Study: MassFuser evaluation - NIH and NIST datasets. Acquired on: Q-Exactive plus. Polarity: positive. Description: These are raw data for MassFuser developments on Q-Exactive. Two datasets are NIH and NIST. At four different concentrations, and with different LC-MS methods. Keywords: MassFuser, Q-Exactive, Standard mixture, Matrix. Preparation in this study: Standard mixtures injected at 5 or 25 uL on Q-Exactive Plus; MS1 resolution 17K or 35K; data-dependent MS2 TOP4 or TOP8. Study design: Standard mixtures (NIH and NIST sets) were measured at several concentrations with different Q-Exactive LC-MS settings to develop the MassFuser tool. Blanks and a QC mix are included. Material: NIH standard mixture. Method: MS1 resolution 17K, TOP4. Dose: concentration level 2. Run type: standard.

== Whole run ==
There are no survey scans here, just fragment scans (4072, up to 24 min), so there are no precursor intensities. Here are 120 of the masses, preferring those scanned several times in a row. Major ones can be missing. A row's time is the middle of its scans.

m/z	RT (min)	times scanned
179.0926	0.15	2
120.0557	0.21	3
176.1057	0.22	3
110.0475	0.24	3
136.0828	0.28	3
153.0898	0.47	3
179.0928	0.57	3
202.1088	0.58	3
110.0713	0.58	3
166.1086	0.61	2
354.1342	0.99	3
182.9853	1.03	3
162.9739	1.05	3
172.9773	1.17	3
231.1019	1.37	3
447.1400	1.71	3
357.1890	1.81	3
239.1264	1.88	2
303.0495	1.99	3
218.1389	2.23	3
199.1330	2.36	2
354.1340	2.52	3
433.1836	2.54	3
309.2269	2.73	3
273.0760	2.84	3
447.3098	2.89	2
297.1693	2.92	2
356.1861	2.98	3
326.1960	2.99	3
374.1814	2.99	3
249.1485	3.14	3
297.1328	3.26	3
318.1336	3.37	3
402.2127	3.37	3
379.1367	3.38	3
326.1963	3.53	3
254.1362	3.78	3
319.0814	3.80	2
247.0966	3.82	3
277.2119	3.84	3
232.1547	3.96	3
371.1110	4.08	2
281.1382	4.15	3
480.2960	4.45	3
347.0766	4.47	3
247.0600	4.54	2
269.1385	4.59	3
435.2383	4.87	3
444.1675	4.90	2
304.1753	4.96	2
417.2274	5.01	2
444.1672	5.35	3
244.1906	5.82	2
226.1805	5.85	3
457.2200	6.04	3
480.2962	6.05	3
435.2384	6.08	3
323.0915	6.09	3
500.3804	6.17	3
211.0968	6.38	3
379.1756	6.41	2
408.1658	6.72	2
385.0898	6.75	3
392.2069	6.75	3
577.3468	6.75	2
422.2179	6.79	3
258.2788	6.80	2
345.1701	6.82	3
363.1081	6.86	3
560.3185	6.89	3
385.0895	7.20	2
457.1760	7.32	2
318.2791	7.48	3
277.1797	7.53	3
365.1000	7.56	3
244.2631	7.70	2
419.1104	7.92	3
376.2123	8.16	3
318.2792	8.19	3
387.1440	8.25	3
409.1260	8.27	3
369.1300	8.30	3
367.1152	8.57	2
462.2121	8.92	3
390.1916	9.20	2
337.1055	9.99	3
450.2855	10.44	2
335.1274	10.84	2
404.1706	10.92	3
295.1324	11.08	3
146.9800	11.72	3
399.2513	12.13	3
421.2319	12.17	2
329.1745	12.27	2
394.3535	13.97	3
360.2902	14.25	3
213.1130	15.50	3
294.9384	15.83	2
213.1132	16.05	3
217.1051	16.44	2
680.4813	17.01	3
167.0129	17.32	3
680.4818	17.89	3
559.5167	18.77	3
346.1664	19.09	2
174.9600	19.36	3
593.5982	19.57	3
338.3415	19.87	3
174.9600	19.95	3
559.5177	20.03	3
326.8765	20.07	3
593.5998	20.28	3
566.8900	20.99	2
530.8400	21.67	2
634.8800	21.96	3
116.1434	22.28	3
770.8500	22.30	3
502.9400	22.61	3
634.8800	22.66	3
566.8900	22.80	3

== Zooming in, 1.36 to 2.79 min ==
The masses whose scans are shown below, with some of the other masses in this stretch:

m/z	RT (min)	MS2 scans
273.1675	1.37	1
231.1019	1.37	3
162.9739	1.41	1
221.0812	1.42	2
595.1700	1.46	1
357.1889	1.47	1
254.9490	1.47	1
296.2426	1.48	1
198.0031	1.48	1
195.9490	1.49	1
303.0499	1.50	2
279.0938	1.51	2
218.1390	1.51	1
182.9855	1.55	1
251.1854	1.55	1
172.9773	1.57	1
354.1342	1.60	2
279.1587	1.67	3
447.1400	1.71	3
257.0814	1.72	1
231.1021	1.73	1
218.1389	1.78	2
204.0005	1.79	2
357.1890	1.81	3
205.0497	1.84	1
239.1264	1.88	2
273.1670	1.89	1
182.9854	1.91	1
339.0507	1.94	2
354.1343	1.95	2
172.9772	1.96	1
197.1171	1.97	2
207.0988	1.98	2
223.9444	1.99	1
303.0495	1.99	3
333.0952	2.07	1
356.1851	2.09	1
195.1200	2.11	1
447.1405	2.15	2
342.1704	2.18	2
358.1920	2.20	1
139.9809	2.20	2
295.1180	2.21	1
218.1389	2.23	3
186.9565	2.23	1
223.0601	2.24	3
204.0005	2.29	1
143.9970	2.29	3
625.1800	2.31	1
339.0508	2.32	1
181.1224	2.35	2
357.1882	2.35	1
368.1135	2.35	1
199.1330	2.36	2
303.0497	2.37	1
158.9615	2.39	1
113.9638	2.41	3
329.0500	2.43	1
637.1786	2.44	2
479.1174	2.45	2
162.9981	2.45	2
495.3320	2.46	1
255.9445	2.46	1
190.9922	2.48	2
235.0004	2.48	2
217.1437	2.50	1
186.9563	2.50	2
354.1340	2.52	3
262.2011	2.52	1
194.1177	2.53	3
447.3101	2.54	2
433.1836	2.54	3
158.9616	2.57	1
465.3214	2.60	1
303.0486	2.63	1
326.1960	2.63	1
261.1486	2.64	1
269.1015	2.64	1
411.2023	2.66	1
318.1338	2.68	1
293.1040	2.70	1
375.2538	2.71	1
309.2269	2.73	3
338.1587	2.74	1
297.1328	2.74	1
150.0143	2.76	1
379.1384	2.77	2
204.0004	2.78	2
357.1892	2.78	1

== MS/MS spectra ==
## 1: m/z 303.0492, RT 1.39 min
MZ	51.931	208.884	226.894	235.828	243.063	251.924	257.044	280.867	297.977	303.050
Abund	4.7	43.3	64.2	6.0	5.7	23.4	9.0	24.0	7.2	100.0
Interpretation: Likely inorganic or metal-containing ion. Confidence 0.80.

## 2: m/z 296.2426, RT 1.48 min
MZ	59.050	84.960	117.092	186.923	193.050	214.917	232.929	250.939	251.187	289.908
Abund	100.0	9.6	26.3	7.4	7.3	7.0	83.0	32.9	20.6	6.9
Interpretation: Ion C14H34NO5+, likely [M+NH4]+ of C14H30O5; structure open. Confidence 0.75.
Possible structures for C14H30O5 [M+NH4]+ (probability): CCOCC(C)OCC(C)OCC(C)OCC(C)O, p=39% | 2-[2-[2-(2-ethoxypropoxy)propoxy]propoxy]propan-1-ol, CCOC(C)COC(C)COC(C)COC(C)CO, p=23% | something else, p=38%
Peak formulas, by exact mass: m/z 59.050 C3H7O+ | m/z 117.092 C6H13O2+ | m/z 251.187 C12H27O5+ (loss of C2H7N)

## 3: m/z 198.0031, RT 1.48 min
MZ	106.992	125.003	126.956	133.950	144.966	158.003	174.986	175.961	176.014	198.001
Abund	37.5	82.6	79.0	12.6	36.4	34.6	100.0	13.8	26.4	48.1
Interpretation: Likely inorganic or metal-containing ion. Confidence 0.80.

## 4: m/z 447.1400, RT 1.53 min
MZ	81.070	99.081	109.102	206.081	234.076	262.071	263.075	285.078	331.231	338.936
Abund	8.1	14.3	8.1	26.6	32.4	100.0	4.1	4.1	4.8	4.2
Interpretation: Likely Trichodermamide C, COc1ccc2cc(N(C)C(=O)C3=NOC4C(O)C=CC(O)C4(O)C3)c(=O)oc2c1OC (C21H22N2O9, [M+H]+). Confidence 0.80. Class: Coumarins and derivatives.
Possible structures for C21H22N2O9 [M+H]+ (probability): Trichodermamide C, COc1ccc2cc(N(C)C(=O)C3=NOC4C(O)C=CC(O)C4(O)C3)c(=O)oc2c1OC, p=80% | COc1ccc2cc(N(C)C(=O)C3=NOC4C(O)C(O)C=CC4(O)C3)c(=O)oc2c1OC (in silico), p=3% | something else, p=17%
Peak formulas, by exact mass: m/z 81.070 C6H9+ | m/z 99.081 C6H11O+ | m/z 109.102 C8H13+ | m/z 206.081 C11H12NO3+ | m/z 234.076 C12H12NO4+ from *N(C)c1cc2ccc(OC)c(OC)c2oc1=O | m/z 262.071 C13H12NO5+ from *C(=O)N(C)c1cc2ccc(OC)c(OC)c2oc1=O

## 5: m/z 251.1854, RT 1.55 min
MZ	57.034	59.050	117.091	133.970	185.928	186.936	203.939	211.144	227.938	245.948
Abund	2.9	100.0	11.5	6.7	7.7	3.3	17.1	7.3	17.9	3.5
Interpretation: Tentatively Tetrapropylene glycol, CC(O)COC(C)COC(C)COC(C)CO (C12H26O5, [M+H]+). Confidence 0.56. Class: Organooxygen compounds.
Possible structures for C12H26O5 [M+H]+ (probability): Tetrapropylene glycol, CC(O)COC(C)COC(C)COC(C)CO, p=56% | CC(O)COC(C)COCC(C)OCC(C)O, p=4% | something else, p=40%
Peak formulas, by exact mass: m/z 59.050 C3H7O+ | m/z 117.091 C6H13O2+

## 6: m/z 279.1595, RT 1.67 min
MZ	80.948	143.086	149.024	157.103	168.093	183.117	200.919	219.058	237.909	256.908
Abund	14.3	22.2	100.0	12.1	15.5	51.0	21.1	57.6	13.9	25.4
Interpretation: Ion C16H23O4+, likely [M+H]+ of C16H22O4; structure open. Confidence 0.81. Class: Benzene and substituted derivatives.
Peak formulas, by exact mass: m/z 143.086 C11H11+ | m/z 149.024 C8H5O3+ | m/z 168.093 C13H12+• | m/z 183.117 C14H15+

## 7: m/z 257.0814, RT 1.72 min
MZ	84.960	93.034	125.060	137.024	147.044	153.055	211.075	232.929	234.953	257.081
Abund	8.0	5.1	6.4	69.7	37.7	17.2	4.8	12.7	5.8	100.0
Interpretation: [M+H]+ of C15H12O4; a weak lead is isoliquiritigenin, O=C(C=Cc1ccc(O)cc1)c1ccc(O)cc1O or something close to it. Confidence 0.62.
Possible structures for C15H12O4 [M+H]+ (probability): isoliquiritigenin, O=C(C=Cc1ccc(O)cc1)c1ccc(O)cc1O, p=36% | O=C1C(=C2C=CC(O)=CC2)COc2cc(O)ccc21, p=9% | Liquiritigenin, O=C1CC(c2ccc(O)cc2)Oc2cc(O)ccc21, p=8% | something else, p=47%
Peak formulas, by exact mass: m/z 93.034 C6H5O+ | m/z 125.060 C7H9O2+ | m/z 137.024 C7H5O3+ | m/z 147.044 C9H7O2+ | m/z 153.055 C8H9O3+ | m/z 211.075 C14H11O2+ (loss of CH2O2) | m/z 257.081 C15H13O4+ precursor

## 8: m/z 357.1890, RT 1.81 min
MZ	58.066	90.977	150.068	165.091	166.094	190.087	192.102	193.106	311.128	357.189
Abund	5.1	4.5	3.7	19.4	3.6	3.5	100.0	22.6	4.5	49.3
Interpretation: Fragments with one fitting formula: 58.066 C3H8N+. No confident formula. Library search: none.

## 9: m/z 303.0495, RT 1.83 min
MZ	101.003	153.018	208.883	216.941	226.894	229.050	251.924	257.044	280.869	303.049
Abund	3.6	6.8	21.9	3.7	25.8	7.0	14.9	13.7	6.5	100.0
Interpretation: Likely inorganic or metal-containing ion. Confidence 0.80.

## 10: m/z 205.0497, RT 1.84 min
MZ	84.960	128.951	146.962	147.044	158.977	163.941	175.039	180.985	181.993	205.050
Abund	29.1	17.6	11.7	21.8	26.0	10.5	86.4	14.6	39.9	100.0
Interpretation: Ion formula C11H9O4+; adduct and structure open. A better scan would help confirm this.

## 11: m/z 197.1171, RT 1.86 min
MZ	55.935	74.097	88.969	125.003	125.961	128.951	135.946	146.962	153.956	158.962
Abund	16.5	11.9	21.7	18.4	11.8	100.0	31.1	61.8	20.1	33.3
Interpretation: Ion formula C11H17O3+; adduct and structure open. A better scan would help confirm this. Some main peaks are unassigned, so the spectrum may be mixed.

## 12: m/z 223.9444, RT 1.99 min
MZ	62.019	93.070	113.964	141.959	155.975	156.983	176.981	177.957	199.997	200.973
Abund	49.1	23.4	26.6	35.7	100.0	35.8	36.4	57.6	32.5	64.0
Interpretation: Likely inorganic or metal-containing ion. Confidence 0.80.

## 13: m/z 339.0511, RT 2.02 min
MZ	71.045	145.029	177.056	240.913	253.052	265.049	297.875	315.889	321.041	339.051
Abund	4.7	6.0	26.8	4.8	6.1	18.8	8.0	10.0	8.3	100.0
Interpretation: Best ion formula, uncertain: C18H11O7+. A better scan would help confirm this.

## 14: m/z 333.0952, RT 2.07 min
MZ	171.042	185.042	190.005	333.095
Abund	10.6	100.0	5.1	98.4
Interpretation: [M+Na]+ of C15H18O7; a weak lead is 1-O-trans-cinnamoyl-beta-D-glucopyranose, O=C(C=Cc1ccccc1)OC1OC(CO)C(O)C(O)C1O or something close to it. Confidence 0.50.
Peak formulas, by exact mass: m/z 171.042 C9H8NaO2+ | m/z 185.042 C6H10NaO5+ | m/z 333.095 C15H18NaO7+ precursor

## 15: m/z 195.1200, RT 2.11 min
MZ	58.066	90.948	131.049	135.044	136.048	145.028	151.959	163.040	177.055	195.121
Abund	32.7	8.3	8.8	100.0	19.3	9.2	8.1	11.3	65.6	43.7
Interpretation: Best ion formula, uncertain: C11H16NO2+. What was isolated is the M+1 isotope of that ion. Confidence 0.67.

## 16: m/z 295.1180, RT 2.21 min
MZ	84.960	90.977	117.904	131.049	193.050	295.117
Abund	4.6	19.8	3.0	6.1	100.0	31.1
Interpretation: Best ion formula, uncertain: C15H19O6+. Confidence 0.55.
Possible structures for C15H18O6 [M+H]+ (probability): 8-(2,3-dihydroxy-3-methylbutoxy)-6-methoxychromen-2-one, COc1cc(OCC(O)C(C)(C)O)c2oc(=O)ccc2c1, p=12% | 7-(2,3-dihydroxy-3-methylbutoxy)-6-methoxychromen-2-one, COc1cc2ccc(=O)oc2cc1OCC(O)C(C)(C)O, p=5% | 5-(2,3-dihydroxy-3-methylbutoxy)-7-methoxychromen-2-one, COc1cc(OCC(O)C(C)(C)O)c2ccc(=O)oc2c1, p=4% | something else, p=79%
Peak formulas, by exact mass: m/z 131.049 C9H7O+ | m/z 193.050 C10H9O4+ | m/z 295.117 C15H19O6+ precursor

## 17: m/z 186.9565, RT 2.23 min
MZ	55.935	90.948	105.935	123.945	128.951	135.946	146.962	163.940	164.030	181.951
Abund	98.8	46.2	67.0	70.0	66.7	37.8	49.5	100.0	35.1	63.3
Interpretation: Likely inorganic or metal-containing ion. Confidence 0.80.

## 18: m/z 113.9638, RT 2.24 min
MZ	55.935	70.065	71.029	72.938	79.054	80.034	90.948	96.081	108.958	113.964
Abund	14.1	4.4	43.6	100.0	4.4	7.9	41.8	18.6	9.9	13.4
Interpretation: Likely iron adduct ion: FeC2H4NO+. Confidence 0.97.

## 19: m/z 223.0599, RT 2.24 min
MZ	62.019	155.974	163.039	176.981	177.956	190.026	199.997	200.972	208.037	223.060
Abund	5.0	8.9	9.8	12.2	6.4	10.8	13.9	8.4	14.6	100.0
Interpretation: Ion formula C11H11O5+; adduct and structure open.

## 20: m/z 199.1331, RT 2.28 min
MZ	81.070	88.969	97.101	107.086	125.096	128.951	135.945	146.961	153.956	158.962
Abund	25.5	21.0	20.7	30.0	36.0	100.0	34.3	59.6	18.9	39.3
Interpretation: Ion formula C11H19O3+; adduct and structure open. A better scan would help confirm this. Some main peaks are unassigned, so the spectrum may be mixed.

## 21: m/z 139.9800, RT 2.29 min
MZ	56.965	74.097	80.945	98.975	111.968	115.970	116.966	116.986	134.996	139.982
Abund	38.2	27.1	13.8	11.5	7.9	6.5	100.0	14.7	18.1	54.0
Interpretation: Likely inorganic or metal-containing ion. Confidence 0.80.

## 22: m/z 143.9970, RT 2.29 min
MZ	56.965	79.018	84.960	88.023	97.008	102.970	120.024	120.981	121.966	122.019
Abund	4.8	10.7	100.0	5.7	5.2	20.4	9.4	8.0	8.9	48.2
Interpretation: Likely inorganic or metal-containing ion. A better scan would help confirm this. Confidence 0.78.

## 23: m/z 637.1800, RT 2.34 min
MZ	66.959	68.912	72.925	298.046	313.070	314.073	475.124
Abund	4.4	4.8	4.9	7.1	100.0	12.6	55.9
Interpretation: [M+H]+ of C29H32O16; a weak lead is Germanasim E, COc1c2c(cc3occ(-c4ccc(OC5OC(COC6OC(CO)C(O)C(O)C6O)C(O)C(O)C5O)cc4)c(=O)c13)OCO2 or something close to it. Confidence 0.52. Class: Isoflavonoids.
Peak formulas, by exact mass: m/z 313.070 C17H13O6+ | m/z 475.124 C23H23O11+

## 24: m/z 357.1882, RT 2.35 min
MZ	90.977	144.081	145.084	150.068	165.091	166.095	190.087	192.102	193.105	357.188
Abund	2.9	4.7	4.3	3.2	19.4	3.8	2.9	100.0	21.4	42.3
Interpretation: No confident formula. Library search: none.

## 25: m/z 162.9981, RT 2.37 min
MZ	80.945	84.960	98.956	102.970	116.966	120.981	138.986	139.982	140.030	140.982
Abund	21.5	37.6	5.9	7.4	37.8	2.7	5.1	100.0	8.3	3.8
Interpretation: Likely inorganic or metal-containing ion. A better scan would help confirm this. Confidence 0.78.

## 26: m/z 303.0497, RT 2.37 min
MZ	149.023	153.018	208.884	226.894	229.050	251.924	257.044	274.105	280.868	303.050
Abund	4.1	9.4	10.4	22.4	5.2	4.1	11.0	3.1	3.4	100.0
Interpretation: Likely inorganic or metal-containing ion. Confidence 0.80.

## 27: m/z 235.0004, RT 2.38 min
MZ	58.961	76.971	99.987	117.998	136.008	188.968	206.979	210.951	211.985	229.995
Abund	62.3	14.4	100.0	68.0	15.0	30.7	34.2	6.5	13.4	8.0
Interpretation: Likely inorganic or metal-containing ion. Confidence 0.80.

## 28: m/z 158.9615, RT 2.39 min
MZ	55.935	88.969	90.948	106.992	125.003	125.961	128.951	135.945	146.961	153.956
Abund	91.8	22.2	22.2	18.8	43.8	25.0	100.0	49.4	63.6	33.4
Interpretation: Likely salt cluster ion. Confidence 0.80.

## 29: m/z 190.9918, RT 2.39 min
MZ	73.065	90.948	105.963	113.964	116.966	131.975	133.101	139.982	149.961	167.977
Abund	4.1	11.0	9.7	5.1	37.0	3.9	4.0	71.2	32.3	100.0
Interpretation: Likely inorganic or metal-containing ion. Confidence 0.80.

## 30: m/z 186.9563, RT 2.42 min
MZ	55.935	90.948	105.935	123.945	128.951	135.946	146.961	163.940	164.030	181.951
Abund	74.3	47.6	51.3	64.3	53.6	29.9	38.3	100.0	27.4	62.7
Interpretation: Likely inorganic or metal-containing ion. Confidence 0.80.

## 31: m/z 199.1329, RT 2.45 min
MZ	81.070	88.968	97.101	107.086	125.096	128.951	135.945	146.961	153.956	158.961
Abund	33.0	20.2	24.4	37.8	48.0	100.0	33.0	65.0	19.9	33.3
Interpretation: Ion formula C11H19O3+; adduct and structure open. Some main peaks are unassigned, so the spectrum may be mixed.

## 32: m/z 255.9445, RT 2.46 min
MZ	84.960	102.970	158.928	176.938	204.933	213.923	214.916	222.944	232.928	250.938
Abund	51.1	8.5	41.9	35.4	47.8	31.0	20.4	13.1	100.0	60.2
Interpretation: Likely inorganic or metal-containing ion. Confidence 0.80.

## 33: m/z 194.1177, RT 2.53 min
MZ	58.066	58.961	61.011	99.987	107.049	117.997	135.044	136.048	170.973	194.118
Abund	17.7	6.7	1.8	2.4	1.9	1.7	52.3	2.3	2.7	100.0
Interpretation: Tentatively (4-carboxyphenyl)methyl-trimethylazanium, C[N+](C)(C)Cc1ccc(C(=O)O)cc1 (C11H16NO2, [M]+). Confidence 0.56.
Possible structures for C11H16NO2 [M]+ (probability): (4-carboxyphenyl)methyl-trimethylazanium, C[N+](C)(C)Cc1ccc(C(=O)O)cc1, p=56% | (3-carboxyphenyl)methyl-trimethylazanium, C[N+](C)(C)Cc1cccc(C(=O)O)c1, p=6% | something else, p=38%
Peak formulas, by exact mass: m/z 58.066 C3H8N+ | m/z 135.044 C8H7O2+ (loss of C3H9N) | m/z 194.118 C11H16NO2+ precursor

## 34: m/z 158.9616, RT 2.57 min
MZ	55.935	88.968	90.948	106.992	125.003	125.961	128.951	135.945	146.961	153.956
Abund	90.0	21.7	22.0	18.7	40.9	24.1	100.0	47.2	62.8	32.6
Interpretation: Likely salt cluster ion. Confidence 0.80.

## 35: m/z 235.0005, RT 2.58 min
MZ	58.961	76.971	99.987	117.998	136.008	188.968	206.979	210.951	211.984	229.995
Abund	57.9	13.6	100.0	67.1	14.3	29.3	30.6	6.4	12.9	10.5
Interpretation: Likely inorganic or metal-containing ion. Confidence 0.80.

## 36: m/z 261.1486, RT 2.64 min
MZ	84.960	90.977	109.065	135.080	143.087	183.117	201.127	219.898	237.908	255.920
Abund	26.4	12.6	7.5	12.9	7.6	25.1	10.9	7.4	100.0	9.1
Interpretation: Best ion formula, uncertain: C16H21O3+. Some main peaks are unassigned, so the spectrum may be mixed.

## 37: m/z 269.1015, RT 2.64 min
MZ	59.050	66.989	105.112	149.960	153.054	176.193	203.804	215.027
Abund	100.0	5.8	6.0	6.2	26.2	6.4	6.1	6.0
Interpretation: Best ion formula, uncertain: C13H17O6+. Another ion of the same compound would help confirm this. Confidence 0.59.
Peak formulas, by exact mass: m/z 59.050 C3H7O+ | m/z 153.054 C8H9O3+

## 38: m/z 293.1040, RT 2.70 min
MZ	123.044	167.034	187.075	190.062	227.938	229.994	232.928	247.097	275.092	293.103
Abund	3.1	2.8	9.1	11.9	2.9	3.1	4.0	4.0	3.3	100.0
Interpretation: [M+H]+ of C15H16O6; a weak lead is CC1(C2CCC(=O)O2)CC(=O)c2c(O)cc(CO)cc2O1 or something close to it. Confidence 0.53.
Possible structures for C15H16O6 [M+H]+ (probability): CC1(C2CCC(=O)O2)CC(=O)c2c(O)cc(CO)cc2O1, p=37% | something else, p=63%
Peak formulas, by exact mass: m/z 123.044 C7H7O2+ | m/z 167.034 C8H7O4+ | m/z 187.075 C12H11O2+ | m/z 190.062 C11H10O3+• | m/z 247.097 C14H15O4+ (loss of CH2O2) | m/z 275.092 C15H15O5+ (loss of H2O) | m/z 293.103 C15H17O6+ precursor

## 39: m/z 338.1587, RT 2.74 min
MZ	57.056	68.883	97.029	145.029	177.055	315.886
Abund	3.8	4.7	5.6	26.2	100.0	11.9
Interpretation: Formula candidates: C17H24NO6+ 0.14. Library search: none.

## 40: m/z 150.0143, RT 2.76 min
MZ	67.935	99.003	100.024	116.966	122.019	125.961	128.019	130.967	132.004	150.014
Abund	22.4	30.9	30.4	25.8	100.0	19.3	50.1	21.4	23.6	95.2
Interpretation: Losses from the precursor: H2O to 132.004, CO to 122.019. No confident formula. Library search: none.

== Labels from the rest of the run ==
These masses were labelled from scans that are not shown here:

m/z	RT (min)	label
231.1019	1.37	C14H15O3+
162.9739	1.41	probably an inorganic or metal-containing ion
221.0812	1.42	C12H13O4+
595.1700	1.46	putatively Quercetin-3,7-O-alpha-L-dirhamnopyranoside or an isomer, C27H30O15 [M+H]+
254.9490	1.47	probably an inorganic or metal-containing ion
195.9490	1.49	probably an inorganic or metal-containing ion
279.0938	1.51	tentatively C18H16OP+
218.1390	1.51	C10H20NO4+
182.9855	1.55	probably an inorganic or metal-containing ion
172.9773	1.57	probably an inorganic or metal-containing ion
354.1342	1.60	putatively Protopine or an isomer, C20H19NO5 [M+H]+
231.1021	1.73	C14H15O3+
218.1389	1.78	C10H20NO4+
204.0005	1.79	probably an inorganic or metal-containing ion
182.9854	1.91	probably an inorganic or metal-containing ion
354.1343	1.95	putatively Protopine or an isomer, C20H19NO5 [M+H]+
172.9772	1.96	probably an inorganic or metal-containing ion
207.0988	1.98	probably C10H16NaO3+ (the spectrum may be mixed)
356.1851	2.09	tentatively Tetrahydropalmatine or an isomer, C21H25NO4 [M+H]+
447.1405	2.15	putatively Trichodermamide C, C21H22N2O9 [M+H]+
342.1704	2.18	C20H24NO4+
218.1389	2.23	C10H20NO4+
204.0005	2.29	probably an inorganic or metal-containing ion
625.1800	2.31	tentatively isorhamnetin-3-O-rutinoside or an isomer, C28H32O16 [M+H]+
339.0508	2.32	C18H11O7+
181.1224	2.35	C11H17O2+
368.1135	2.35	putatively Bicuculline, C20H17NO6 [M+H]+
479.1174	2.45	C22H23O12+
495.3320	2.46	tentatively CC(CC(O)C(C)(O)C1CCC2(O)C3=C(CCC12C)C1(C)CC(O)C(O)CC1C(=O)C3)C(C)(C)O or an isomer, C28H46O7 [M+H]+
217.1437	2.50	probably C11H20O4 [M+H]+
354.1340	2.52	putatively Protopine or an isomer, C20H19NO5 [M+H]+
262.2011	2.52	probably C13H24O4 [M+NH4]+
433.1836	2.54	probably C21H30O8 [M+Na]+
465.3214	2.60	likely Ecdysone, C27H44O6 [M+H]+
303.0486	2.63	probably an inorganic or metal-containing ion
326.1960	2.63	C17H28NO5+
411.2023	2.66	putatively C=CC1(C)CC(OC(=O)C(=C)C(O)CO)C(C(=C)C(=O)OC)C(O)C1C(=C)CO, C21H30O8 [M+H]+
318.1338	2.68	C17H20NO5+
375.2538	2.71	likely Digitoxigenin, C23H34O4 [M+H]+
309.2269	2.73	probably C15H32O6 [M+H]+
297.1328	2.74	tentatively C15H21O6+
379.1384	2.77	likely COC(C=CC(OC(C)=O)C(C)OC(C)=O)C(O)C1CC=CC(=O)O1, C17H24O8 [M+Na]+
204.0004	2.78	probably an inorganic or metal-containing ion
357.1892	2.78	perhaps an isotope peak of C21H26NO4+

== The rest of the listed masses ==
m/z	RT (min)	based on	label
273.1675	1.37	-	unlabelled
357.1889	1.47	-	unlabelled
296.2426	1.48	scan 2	probably C14H30O5 [M+NH4]+
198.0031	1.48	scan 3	probably an inorganic or metal-containing ion
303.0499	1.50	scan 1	probably an inorganic or metal-containing ion
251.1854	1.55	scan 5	tentatively Tetrapropylene glycol, C12H26O5 [M+H]+, usually a lab contaminant
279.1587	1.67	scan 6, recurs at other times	probably C16H22O4 [M+H]+ (perhaps background, or a peak's tail)
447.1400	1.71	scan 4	likely Trichodermamide C, C21H22N2O9 [M+H]+
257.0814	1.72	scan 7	tentatively isoliquiritigenin or an isomer, C15H12O4 [M+H]+
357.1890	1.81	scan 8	unlabelled
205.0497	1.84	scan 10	probably C11H9O4+
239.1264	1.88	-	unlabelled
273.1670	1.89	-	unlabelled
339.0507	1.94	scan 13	tentatively C18H11O7+
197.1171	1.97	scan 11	probably C11H17O3+ (the spectrum may be mixed)
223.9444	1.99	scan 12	probably an inorganic or metal-containing ion
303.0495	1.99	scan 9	probably an inorganic or metal-containing ion
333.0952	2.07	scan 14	tentatively 1-O-trans-cinnamoyl-beta-D-glucopyranose or an isomer, C15H18O7 [M+Na]+
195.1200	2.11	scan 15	perhaps an isotope peak of C11H16NO2+
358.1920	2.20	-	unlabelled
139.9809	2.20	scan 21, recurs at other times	probably an inorganic or metal-containing ion (perhaps background, or a peak's tail)
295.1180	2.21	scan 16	tentatively C15H19O6+
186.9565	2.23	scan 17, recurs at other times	probably an inorganic or metal-containing ion (perhaps background, or a peak's tail)
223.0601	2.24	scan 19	probably C11H11O5+
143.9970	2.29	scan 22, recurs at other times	probably an inorganic or metal-containing ion (perhaps background, or a peak's tail)
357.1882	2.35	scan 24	unlabelled
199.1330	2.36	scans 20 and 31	probably C11H19O3+ (the spectrum may be mixed)
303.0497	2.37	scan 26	probably an inorganic or metal-containing ion
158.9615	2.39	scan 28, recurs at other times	probably a salt cluster ion (perhaps background, or a peak's tail)
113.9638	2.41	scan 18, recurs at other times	probably an iron adduct ion (perhaps background, or a peak's tail)
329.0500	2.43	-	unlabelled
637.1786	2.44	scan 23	tentatively Germanasim E or an isomer, C29H32O16 [M+H]+
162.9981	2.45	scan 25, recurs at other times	probably an inorganic or metal-containing ion (perhaps background, or a peak's tail)
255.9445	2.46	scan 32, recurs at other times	probably an inorganic or metal-containing ion (perhaps background, or a peak's tail)
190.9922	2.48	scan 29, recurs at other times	probably an inorganic or metal-containing ion (perhaps background, or a peak's tail)
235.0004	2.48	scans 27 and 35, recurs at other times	probably an inorganic or metal-containing ion (perhaps background, or a peak's tail)
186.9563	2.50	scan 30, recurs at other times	probably an inorganic or metal-containing ion (perhaps background, or a peak's tail)
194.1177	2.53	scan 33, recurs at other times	tentatively (4-carboxyphenyl)methyl-trimethylazanium, C11H16NO2 [M]+, usually a lab contaminant (perhaps background, or a peak's tail)
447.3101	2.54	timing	probably [M+H-H2O]+ of the molecule that gives 465.3214 (likely Ecdysone)
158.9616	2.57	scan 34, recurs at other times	probably a salt cluster ion (perhaps background, or a peak's tail)
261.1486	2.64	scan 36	tentatively C16H21O3+ (the spectrum may be mixed)
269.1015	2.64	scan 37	tentatively C13H17O6+
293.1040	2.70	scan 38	tentatively CC1(C2CCC(=O)O2)CC(=O)c2c(O)cc(CO)cc2O1 or an isomer, C15H16O6 [M+H]+
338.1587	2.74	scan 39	unlabelled
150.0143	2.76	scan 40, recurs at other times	unlabelled (perhaps background, or a peak's tail)

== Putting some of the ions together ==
- At 2.60 min, 2 masses probably come from one molecule, likely Ecdysone (C27H44O6): 465.3214 [M+H]+ and 447.3101 [M+H-H2O]+.